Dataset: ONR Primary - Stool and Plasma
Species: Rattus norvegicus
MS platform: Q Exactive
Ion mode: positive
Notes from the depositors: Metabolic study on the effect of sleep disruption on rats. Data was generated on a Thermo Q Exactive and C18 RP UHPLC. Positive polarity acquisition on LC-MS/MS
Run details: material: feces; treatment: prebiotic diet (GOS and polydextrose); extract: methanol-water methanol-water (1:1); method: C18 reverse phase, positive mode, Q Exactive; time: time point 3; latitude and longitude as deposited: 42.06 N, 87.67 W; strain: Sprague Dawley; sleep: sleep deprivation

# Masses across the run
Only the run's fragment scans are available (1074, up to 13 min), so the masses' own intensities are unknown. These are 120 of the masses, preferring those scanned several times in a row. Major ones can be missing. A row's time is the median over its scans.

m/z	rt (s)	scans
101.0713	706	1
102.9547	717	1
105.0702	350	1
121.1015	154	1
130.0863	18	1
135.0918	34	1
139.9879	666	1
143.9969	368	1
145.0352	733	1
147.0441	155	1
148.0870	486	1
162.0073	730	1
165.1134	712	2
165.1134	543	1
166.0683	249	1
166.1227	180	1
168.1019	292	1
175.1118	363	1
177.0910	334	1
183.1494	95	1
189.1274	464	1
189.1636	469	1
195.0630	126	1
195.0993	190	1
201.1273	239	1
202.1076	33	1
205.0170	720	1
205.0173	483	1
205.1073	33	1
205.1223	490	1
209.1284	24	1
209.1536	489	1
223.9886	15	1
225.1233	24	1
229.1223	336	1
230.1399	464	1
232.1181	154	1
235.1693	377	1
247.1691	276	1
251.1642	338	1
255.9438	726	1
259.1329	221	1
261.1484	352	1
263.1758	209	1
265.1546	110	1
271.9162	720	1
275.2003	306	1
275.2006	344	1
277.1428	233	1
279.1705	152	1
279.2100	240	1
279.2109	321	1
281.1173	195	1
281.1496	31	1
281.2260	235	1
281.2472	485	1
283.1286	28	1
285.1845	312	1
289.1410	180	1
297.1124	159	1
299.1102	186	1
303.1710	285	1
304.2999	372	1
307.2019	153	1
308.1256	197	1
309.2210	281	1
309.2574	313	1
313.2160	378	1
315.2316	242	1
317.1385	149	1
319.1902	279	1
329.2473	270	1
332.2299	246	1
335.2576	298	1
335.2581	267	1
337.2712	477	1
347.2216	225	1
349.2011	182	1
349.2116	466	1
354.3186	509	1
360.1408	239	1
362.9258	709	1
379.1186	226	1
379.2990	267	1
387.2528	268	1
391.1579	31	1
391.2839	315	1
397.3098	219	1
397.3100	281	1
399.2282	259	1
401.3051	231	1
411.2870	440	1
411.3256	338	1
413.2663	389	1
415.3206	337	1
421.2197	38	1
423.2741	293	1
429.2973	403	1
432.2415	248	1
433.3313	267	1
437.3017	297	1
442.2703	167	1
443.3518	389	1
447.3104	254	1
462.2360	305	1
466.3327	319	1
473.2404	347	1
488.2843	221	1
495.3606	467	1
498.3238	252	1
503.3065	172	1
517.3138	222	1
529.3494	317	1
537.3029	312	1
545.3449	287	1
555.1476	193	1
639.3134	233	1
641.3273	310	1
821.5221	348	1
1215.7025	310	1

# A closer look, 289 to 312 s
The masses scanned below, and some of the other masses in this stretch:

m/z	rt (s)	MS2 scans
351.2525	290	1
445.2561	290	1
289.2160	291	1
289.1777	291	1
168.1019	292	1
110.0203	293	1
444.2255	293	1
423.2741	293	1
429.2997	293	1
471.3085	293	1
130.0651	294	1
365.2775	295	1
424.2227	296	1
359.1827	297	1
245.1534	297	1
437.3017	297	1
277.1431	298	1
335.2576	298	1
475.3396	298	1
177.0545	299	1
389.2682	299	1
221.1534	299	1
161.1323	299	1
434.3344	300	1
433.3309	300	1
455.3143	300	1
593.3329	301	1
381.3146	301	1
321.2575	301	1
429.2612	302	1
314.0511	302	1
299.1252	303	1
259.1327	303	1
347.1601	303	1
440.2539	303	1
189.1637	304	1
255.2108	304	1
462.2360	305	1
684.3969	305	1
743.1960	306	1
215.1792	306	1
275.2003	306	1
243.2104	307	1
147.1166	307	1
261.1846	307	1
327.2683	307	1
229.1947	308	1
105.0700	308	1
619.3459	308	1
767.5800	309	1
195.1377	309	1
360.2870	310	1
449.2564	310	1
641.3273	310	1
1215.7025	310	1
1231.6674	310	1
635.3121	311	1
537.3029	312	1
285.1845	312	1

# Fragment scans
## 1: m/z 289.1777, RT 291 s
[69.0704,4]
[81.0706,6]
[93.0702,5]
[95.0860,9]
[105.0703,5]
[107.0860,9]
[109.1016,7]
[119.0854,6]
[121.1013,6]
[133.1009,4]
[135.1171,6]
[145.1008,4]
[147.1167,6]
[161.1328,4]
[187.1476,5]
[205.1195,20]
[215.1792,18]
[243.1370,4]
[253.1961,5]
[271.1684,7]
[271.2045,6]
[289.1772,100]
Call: Best ion formula, uncertain: C16H26NaO3+.
Peak formulas, by exact mass:
289.1772 = precursor
215.1792 = C16H23+
205.1195 = C11H18NaO2+ (loss of C5H8O)
187.1476 = C14H19+
161.1328 = C12H17+ (loss of C4H9NaO3)
147.1167 = C11H15+ (loss of C5H11NaO3)
145.1008 = C11H13+
135.1171 = C10H15+ (loss of C6H11NaO3)
133.1009 = C10H13+ (loss of C6H13NaO3)
121.1013 = C9H13+ (loss of C7H13NaO3)
119.0854 = C9H11+ (loss of C7H15NaO3)
109.1016 = C8H13+ (loss of C8H13NaO3)
107.0860 = C8H11+ (loss of C8H15NaO3)
105.0703 = C8H9+ (loss of C8H17NaO3)
95.0860 = C7H11+ (loss of C9H15NaO3)
93.0702 = C7H9+ (loss of C9H17NaO3)
81.0706 = C6H9+
69.0704 = C5H9+

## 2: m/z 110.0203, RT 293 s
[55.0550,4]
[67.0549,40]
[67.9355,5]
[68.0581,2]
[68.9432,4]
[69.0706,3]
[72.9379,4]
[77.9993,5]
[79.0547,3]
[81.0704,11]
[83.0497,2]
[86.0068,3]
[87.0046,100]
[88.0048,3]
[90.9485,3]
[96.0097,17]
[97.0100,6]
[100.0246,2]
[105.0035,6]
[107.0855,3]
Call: Likely inorganic or metal-containing ion. This scan alone may not settle the call.

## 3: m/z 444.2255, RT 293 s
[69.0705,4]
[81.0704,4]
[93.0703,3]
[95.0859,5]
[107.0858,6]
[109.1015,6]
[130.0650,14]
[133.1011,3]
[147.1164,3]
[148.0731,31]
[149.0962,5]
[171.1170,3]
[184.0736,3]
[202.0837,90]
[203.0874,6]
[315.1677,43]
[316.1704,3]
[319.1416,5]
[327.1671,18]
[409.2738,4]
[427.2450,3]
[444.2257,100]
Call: Best ion formula, uncertain: C25H31N3NaO3+. This scan alone may not settle the call.
Peak formulas, by exact mass:
444.2257 = precursor
319.1416 = C18H20N2NaO2+ (loss of C7H11NO)
315.1677 = C16H24N2NaO3+ (loss of C9H7N)
202.0837 = C10H13NNaO2+
149.0962 = C10H13O+
148.0731 = C7H11NNaO+
130.0650 = C9H8N+
109.1015 = C8H13+
107.0858 = C8H11+
95.0859 = C7H11+
81.0704 = C6H9+
69.0705 = C5H9+

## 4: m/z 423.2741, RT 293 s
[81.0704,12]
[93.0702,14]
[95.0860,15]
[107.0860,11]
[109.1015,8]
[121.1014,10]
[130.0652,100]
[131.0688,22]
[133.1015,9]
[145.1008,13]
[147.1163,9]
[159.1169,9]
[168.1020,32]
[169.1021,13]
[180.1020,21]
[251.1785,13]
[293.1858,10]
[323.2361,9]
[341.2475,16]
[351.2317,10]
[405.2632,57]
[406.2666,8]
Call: The ion is C24H39O6+. This scan alone may not settle the call. Some main peaks are unassigned, so the spectrum may be mixed.

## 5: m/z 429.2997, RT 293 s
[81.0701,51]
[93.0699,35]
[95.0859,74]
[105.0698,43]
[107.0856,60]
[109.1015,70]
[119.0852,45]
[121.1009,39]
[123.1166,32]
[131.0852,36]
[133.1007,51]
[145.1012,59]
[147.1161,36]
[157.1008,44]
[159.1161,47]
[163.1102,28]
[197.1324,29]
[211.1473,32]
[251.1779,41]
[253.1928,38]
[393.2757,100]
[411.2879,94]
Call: The ion is C27H41O4+. Likely class: Steroids and steroid derivatives.
Peak formulas, by exact mass:
197.1324 = C15H17+
159.1161 = C12H15+
157.1008 = C12H13+
147.1161 = C11H15+
145.1012 = C11H13+
133.1007 = C10H13+
131.0852 = C10H11+
123.1166 = C9H15+
121.1009 = C9H13+
119.0852 = C9H11+
109.1015 = C8H13+
107.0856 = C8H11+
105.0698 = C8H9+
95.0859 = C7H11+
93.0699 = C7H9+
81.0701 = C6H9+

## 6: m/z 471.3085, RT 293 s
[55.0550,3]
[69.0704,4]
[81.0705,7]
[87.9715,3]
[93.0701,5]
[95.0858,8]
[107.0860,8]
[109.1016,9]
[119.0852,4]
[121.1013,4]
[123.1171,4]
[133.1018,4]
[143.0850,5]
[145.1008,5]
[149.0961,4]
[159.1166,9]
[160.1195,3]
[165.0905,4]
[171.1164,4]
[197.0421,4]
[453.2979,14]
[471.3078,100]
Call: Best ion formula, uncertain: C27H44NaO5+.
Peak formulas, by exact mass:
471.3078 = precursor
453.2979 = C27H42NaO4+ (loss of H2O)
197.0421 = C7H10NaO5+
171.1164 = C13H15+
165.0905 = C10H13O2+
159.1166 = C12H15+
149.0961 = C10H13O+
145.1008 = C11H13+
143.0850 = C11H11+
133.1018 = C10H13+
123.1171 = C9H15+
121.1013 = C9H13+
119.0852 = C9H11+
109.1016 = C8H13+
107.0860 = C8H11+
95.0858 = C7H11+
93.0701 = C7H9+
81.0705 = C6H9+
69.0704 = C5H9+
55.0550 = C4H7+

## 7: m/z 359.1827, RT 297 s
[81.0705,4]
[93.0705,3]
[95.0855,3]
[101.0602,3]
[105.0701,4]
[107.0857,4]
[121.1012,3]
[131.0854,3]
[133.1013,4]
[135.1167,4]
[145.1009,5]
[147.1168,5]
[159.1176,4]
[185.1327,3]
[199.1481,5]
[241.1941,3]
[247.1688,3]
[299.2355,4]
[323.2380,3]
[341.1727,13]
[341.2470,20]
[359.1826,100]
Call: Ion C19H28NaO5+, likely [M+Na]+ of C19H28O5; structure open.
Peak formulas, by exact mass:
359.1826 = precursor
341.1727 = C19H26NaO4+ (loss of H2O)
247.1688 = C16H23O2+ (loss of C3H5NaO3)
199.1481 = C15H19+ (loss of C4H9NaO5)
185.1327 = C14H17+ (loss of C5H11NaO5)
159.1176 = C12H15+
147.1168 = C11H15+
145.1009 = C11H13+
135.1167 = C10H15+
133.1013 = C10H13+
131.0854 = C10H11+
121.1012 = C9H13+
107.0857 = C8H11+
105.0701 = C8H9+
101.0602 = C5H9O2+
95.0855 = C7H11+
93.0705 = C7H9+
81.0705 = C6H9+

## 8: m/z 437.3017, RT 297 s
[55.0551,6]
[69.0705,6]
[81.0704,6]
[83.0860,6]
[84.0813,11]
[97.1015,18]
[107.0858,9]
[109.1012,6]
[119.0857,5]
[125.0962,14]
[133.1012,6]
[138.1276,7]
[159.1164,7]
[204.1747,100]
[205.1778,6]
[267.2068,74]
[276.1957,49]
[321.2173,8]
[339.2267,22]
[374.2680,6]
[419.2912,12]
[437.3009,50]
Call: Best ion formula, uncertain: C24H41N2O5+.
Peak formulas, by exact mass:
437.3009 = precursor
419.2912 = C24H39N2O4+ (loss of H2O)
321.2173 = C18H29N2O3+ (loss of C6H12O2)
276.1957 = C17H26NO2+ (loss of C7H15NO3)
267.2068 = C15H27N2O2+ (loss of C9H14O3)
204.1747 = C14H22N+
159.1164 = C12H15+
138.1276 = C9H16N+
133.1012 = C10H13+
125.0962 = C8H13O+
119.0857 = C9H11+
109.1012 = C8H13+
107.0858 = C8H11+
97.1015 = C7H13+
84.0813 = C5H10N+
83.0860 = C6H11+
81.0704 = C6H9+
69.0705 = C5H9+
55.0551 = C4H7+

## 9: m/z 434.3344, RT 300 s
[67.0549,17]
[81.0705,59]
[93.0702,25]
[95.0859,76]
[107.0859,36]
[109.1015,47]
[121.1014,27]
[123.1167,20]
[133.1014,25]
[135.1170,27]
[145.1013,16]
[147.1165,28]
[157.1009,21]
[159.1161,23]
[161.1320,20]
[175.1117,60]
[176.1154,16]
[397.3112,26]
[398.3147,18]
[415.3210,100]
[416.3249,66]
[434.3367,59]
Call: The ion is C27H45O4+. What was isolated is the M+1 isotope of that ion.

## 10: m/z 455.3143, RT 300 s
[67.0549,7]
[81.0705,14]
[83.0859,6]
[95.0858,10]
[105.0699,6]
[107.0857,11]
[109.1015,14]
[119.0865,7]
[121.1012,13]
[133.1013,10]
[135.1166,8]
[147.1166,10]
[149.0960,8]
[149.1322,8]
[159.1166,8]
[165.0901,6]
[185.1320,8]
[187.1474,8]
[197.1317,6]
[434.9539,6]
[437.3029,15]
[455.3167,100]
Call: Best ion formula, uncertain: C29H43O4+. This scan alone may not settle the call.
Peak formulas, by exact mass:
455.3167 = precursor
187.1474 = C14H19+
185.1320 = C14H17+
159.1166 = C12H15+
149.1322 = C11H17+
149.0960 = C10H13O+
147.1166 = C11H15+
135.1166 = C10H15+
133.1013 = C10H13+
121.1012 = C9H13+
119.0865 = C9H11+
109.1015 = C8H13+
107.0857 = C8H11+
105.0699 = C8H9+
95.0858 = C7H11+
83.0859 = C6H11+
81.0705 = C6H9+
67.0549 = C5H7+

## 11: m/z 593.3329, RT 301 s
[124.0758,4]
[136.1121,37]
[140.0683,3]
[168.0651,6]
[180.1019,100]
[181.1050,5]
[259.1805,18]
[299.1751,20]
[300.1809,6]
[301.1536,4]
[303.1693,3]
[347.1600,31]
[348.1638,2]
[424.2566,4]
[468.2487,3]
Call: Tentatively Urobilinogen, CCC1=C(C)C(Cc2[nH]c(Cc3[nH]c(CC4NC(=O)C(C)=C4CC)c(C)c3CCC(=O)O)c(CCC(=O)O)c2C)NC1=O (C33H44N4O6, [M+H]+).
Peak formulas, by exact mass:
347.1600 = C18H23N2O5+
299.1751 = C18H23N2O2+
259.1805 = C16H23N2O+
180.1019 = C10H14NO2+
168.0651 = C8H10NO3+
136.1121 = C9H14N+
Structure candidates for C33H44N4O6 [M+H]+, most likely first:
Urobilinogen, CCC1=C(C)C(Cc2[nH]c(Cc3[nH]c(CC4NC(=O)C(C)=C4CC)c(C)c3CCC(=O)O)c(CCC(=O)O)c2C)NC1=O (61%)
CCC1=C(C)C(Cc2[nH]c(Cc3[nH]c(CC4NC(=O)C(CC)=C4C)c(C)c3CCC(=O)O)c(CCC(=O)O)c2C)NC1=O (8%)
something else (31%)

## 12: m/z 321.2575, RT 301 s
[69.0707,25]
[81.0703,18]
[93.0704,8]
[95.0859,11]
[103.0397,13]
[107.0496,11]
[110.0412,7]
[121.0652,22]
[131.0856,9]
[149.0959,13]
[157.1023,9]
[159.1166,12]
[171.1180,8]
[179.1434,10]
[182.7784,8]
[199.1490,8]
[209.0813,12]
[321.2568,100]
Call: Best ion formula, uncertain: C24H33+. This scan alone may not settle the call.
Peak formulas, by exact mass:
321.2568 = precursor
199.1490 = C15H19+ (loss of C9H14)
171.1180 = C13H15+ (loss of C11H18)
159.1166 = C12H15+ (loss of C12H18)
157.1023 = C12H13+ (loss of C12H20)
131.0856 = C10H11+ (loss of C14H22)
95.0859 = C7H11+
93.0704 = C7H9+
81.0703 = C6H9+
69.0707 = C5H9+
Structure candidates for C24H36O2 [M+H-2H2O]+, most likely first:
CC12CCC(O)CC1=CC(O)C1C2CCC2(C)C(C3=CCCC3)CCC12 (26%)
CC#CC(C)(O)C1CCC2C3CC=C4CC(O)CCC4(C)C3CCC21C (5%)
CC12CCC(C3=CCCC3)CC1=CC(O)C1C2CCC2(C)C(O)CCC12 (5%)
C=CCC1(O)CC2C3CC=C4CC(O)CCC4(C)C3CCC2(C)C1=CC (3%)
something else (61%)

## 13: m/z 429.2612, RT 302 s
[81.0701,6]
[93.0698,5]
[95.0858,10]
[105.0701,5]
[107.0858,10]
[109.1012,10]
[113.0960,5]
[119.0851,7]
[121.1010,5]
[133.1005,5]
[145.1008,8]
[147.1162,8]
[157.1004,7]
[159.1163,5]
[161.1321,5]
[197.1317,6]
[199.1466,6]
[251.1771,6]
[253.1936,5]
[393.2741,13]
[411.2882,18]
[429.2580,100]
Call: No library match. Formula: undetermined. Small ions: 121.1010 C9H13+, 113.0960 C7H13O+, 109.1012 C8H13+, 107.0858 C8H11+, 105.0701 C8H9+, 95.0858 C7H11+, 93.0698 C7H9+, 81.0701 C6H9+.

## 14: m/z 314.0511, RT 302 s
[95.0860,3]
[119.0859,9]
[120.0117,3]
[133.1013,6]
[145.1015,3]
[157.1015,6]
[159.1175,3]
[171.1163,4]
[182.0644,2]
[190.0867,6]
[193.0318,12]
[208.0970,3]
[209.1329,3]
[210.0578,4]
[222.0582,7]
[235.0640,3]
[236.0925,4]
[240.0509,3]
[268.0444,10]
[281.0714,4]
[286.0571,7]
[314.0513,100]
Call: Best ion formula, uncertain: C13H16NO4S2+. This scan alone may not settle the call.
Peak formulas, by exact mass:
314.0513 = precursor
286.0571 = C12H16NO3S2+ (loss of CO)
281.0714 = C13H15NO4S+•
240.0509 = C11H14NOS2+ (loss of C2H2O3)
236.0925 = C12H14NO4+ (loss of CH2S2)
222.0582 = C11H12NO2S+ (loss of C2H4O2S)
210.0578 = C10H12NO2S+ (loss of C3H4O2S)
208.0970 = C11H14NO3+ (loss of C2H2OS2)
193.0318 = C10H9O2S+ (loss of C3H7NO2S)
190.0867 = C11H12NO2+ (loss of C2H4O2S2)
182.0644 = C9H12NOS+ (loss of C4H4O3S)
171.1163 = C13H15+ (loss of HNO4S2)
159.1175 = C12H15+ (loss of CHNO4S2)
157.1015 = C12H13+ (loss of CH3NO4S2)
145.1015 = C11H13+ (loss of C2H3NO4S2)
133.1013 = C10H13+ (loss of C3H3NO4S2)
120.0117 = C3H6NO2S+ (loss of C10H10O2S)
119.0859 = C9H11+ (loss of C4H5NO4S2)
95.0860 = C7H11+
Structure candidates for C13H15NO4S2 [M+H]+, most likely first:
Rentiapril, O=C(O)C1CSC(c2ccccc2O)N1C(=O)CCS (18%)
something else (82%)

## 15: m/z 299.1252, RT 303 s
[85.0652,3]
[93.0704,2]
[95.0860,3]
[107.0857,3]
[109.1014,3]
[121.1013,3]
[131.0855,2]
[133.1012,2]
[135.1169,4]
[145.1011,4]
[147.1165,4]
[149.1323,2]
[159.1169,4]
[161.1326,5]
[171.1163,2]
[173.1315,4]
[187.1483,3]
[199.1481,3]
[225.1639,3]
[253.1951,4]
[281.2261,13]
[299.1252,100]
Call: Ion C16H20NaO4+, likely [M+Na]+ of C16H20O4; structure open.
Peak formulas, by exact mass:
299.1252 = precursor
187.1483 = C14H19+ (loss of C2HNaO4)
171.1163 = C13H15+ (loss of C3H5NaO4)
161.1326 = C12H17+ (loss of C4H3NaO4)
159.1169 = C12H15+ (loss of C4H5NaO4)
149.1323 = C11H17+ (loss of C5H3NaO4)
147.1165 = C11H15+ (loss of C5H5NaO4)
145.1011 = C11H13+ (loss of C5H7NaO4)
135.1169 = C10H15+ (loss of C6H5NaO4)
133.1012 = C10H13+ (loss of C6H7NaO4)
131.0855 = C10H11+ (loss of C6H9NaO4)
121.1013 = C9H13+ (loss of C7H7NaO4)
109.1014 = C8H13+ (loss of C8H7NaO4)
107.0857 = C8H11+ (loss of C8H9NaO4)
95.0860 = C7H11+
93.0704 = C7H9+
85.0652 = C5H9O+

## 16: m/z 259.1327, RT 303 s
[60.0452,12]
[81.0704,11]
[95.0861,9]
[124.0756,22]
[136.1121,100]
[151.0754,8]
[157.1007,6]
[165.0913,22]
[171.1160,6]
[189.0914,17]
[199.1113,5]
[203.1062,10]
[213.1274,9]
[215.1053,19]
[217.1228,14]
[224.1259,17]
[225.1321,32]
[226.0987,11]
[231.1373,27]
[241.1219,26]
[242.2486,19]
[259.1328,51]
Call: Best ion formula, uncertain: C16H19O3+. Some main peaks are unassigned, so the spectrum may be mixed.

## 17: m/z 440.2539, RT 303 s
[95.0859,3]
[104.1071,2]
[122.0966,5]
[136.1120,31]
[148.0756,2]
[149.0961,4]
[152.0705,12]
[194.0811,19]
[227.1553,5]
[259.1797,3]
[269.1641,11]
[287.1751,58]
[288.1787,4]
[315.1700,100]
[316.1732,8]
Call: Best ion formula, uncertain: C25H34N3O4+. This ion alone may not settle the call.
Peak formulas, by exact mass:
315.1700 = C18H23N2O3+ (loss of C7H11NO)
287.1751 = C17H23N2O2+ (loss of C8H11NO2)
227.1553 = C15H19N2+
194.0811 = C10H12NO3+
152.0705 = C8H10NO2+
136.1120 = C9H14N+
122.0966 = C8H12N+

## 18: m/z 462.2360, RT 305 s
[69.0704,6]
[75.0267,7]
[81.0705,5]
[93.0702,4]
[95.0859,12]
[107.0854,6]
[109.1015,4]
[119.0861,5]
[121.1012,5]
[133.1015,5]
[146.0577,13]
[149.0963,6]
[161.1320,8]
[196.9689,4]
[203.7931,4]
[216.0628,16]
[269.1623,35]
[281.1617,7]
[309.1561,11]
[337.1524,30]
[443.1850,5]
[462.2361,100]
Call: Best ion formula, uncertain: C25H33N3NaO4+. This ion alone may not settle the call.
Peak formulas, by exact mass:
462.2361 = precursor
337.1524 = C18H22N2NaO3+ (loss of C7H11NO)
281.1617 = C15H23NO4+•
269.1623 = C15H22N2NaO+ (loss of C10H11NO3)
216.0628 = C10H11NNaO3+
161.1320 = C12H17+
149.0963 = C10H13O+
146.0577 = C7H9NNaO+
133.1015 = C10H13+
121.1012 = C9H13+
119.0861 = C9H11+
109.1015 = C8H13+
107.0854 = C8H11+
95.0859 = C7H11+
93.0702 = C7H9+
81.0705 = C6H9+
69.0704 = C5H9+

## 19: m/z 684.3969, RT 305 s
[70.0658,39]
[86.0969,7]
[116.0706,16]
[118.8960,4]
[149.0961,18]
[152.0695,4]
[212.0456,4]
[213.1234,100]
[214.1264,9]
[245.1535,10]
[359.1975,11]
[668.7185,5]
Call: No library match. Formula: undetermined. Small ions: 149.0961 C10H13O+, 116.0706 C5H10NO2+, 86.0969 C5H12N+.

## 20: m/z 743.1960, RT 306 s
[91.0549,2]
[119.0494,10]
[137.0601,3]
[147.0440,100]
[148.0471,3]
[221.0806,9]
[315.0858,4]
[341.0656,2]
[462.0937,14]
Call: Best ion formula, uncertain: C39H35O15+.
Peak formulas, by exact mass:
462.0937 = C25H18O9+•
221.0806 = C12H13O4+
147.0440 = C9H7O2+
119.0494 = C8H7O+

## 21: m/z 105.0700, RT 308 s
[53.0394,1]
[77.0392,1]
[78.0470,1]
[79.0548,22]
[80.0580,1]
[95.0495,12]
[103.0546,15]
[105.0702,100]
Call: The ion is C8H9+.

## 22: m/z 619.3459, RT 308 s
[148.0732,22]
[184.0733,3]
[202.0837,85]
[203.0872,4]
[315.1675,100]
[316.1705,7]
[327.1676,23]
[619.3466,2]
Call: [M+Na]+ of C33H48N4O6, probably Stercobilinogen, CCC1C(=O)NC(Cc2[nH]c(Cc3[nH]c(CC4NC(=O)C(C)C4CC)c(C)c3CCC(=O)O)c(CCC(=O)O)c2C)C1C.
Peak formulas, by exact mass:
619.3466 = precursor
202.0837 = C10H13NNaO2+
148.0732 = C7H11NNaO+
Structure candidates for C33H48N4O6 [M+Na]+, most likely first:
Stercobilinogen, CCC1C(=O)NC(Cc2[nH]c(Cc3[nH]c(CC4NC(=O)C(C)C4CC)c(C)c3CCC(=O)O)c(CCC(=O)O)c2C)C1C (77%)
something else (23%)

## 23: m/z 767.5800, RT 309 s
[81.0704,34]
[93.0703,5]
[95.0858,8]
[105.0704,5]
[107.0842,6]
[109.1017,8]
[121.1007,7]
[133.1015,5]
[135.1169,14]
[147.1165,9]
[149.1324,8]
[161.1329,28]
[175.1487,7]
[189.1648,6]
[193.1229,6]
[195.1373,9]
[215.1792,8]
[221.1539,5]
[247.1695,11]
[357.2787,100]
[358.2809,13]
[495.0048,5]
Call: [M+H]+ of C48H78O7; a weak lead is CC(CCC(=O)OC1CCC2(C)C(CCC3C2CC(O)C2(C)C(C(C)CCC(=O)O)CCC32)C1)C1CCC2C3CCC4CC(O)CCC4(C)C3CC(O)C12C or something close to it.
Peak formulas, by exact mass:
357.2787 = C24H37O2+
247.1695 = C16H23O2+
221.1539 = C14H21O2+
215.1792 = C16H23+
195.1373 = C12H19O2+
193.1229 = C12H17O2+
189.1648 = C14H21+
175.1487 = C13H19+
161.1329 = C12H17+
149.1324 = C11H17+
147.1165 = C11H15+
135.1169 = C10H15+
133.1015 = C10H13+
121.1007 = C9H13+
109.1017 = C8H13+
105.0704 = C8H9+
95.0858 = C7H11+
93.0703 = C7H9+
81.0704 = C6H9+

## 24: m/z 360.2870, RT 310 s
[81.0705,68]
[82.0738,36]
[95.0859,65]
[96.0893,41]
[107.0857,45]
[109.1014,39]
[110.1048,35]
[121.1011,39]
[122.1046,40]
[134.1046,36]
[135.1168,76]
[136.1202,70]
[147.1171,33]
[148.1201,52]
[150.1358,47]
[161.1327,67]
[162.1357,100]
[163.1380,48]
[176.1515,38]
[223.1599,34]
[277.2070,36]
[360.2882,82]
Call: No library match. Formula: undetermined. Small ions: 147.1171 C11H15+, 135.1168 C10H15+, 121.1011 C9H13+, 109.1014 C8H13+, 107.0857 C8H11+, 95.0859 C7H11+, 81.0705 C6H9+.

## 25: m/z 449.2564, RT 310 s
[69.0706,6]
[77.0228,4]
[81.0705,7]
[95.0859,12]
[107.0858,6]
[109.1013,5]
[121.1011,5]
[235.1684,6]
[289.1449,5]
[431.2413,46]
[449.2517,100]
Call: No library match. Formula: undetermined. Small ions: 121.1011 C9H13+, 109.1013 C8H13+, 107.0858 C8H11+, 95.0859 C7H11+, 81.0705 C6H9+.

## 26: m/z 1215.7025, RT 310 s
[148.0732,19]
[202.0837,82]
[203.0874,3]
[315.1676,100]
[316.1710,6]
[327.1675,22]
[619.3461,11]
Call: Appears at about the same time as scan 22, and the two masses fit one molecule, C33H48N4O6, as [M+Na]+ there and [2M+Na]+ here. That would make the ion C66H96N8NaO12+.
Peak formulas, by exact mass:
148.0732 = C7H11NNaO+

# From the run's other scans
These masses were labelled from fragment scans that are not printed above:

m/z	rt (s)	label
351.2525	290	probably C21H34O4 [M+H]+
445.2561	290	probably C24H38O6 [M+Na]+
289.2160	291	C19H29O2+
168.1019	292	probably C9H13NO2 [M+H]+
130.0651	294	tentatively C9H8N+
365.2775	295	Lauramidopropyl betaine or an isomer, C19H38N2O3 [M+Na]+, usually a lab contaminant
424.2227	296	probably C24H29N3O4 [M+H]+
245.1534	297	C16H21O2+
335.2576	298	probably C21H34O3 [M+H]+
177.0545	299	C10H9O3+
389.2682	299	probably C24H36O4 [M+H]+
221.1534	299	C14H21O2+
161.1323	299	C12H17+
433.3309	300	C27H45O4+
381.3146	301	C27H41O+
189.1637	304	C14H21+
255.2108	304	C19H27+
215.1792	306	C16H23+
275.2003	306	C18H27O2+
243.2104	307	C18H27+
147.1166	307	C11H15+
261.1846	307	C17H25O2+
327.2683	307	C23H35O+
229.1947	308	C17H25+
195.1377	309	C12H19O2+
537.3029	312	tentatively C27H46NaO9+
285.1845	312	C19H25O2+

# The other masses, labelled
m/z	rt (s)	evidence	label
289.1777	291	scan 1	tentatively C16H26NaO3+
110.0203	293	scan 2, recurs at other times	probably an inorganic or metal-containing ion (perhaps background, or a peak's tail)
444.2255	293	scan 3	tentatively C25H31N3NaO3+
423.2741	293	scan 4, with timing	probably [M+H]+ of the molecule that gives 445.2561 (C24H38O6)
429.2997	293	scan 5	C27H41O4+
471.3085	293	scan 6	tentatively C27H44NaO5+
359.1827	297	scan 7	probably C19H28O5 [M+Na]+
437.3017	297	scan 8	tentatively C24H41N2O5+
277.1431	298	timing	probably [M+H]+ of the molecule that gives 299.1252 (C16H20O4)
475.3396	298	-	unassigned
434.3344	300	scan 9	perhaps an isotope peak of C27H45O4+
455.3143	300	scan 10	tentatively C29H43O4+
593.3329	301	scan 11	tentatively Urobilinogen, C33H44N4O6 [M+H]+
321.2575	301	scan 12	tentatively C24H33+
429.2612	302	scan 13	unassigned
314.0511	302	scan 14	tentatively C13H16NO4S2+
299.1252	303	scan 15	probably C16H20O4 [M+Na]+
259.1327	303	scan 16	tentatively C16H19O3+ (the spectrum may be mixed)
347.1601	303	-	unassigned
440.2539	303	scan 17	tentatively C25H34N3O4+
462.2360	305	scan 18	tentatively C25H33N3NaO4+
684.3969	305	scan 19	unassigned
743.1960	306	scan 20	tentatively C39H35O15+
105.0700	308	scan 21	probably C8H9+
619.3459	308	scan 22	likely Stercobilinogen, C33H48N4O6 [M+Na]+
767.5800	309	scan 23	tentatively CC(CCC(=O)OC1CCC2(C)C(CCC3C2CC(O)C2(C)C(C(C)CCC(=O)O)CCC32)C1)C1CCC2C3CCC4CC(O)CCC4(C)C3CC(O)C12C or an isomer, C48H78O7 [M+H]+
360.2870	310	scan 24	unassigned
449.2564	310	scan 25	unassigned
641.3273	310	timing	probably [M+2Na-H]+ of the molecule that gives 619.3459 (likely Stercobilinogen)
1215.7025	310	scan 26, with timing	probably [2M+Na]+ of the molecule that gives 619.3459 (likely Stercobilinogen)
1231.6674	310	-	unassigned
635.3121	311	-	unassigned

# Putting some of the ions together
- At 290 s, 2 masses probably come from one molecule, C24H38O6: 445.2561 [M+Na]+ and 423.2741 [M+H]+.
- At 303 s, 2 masses probably come from one molecule, C16H20O4: 299.1252 [M+Na]+ and 277.1431 [M+H]+.
- At 308 s, 3 masses probably come from one molecule, likely Stercobilinogen (C33H48N4O6): 619.3459 [M+Na]+, 641.3273 [M+2Na-H]+ and 1215.7025 [2M+Na]+.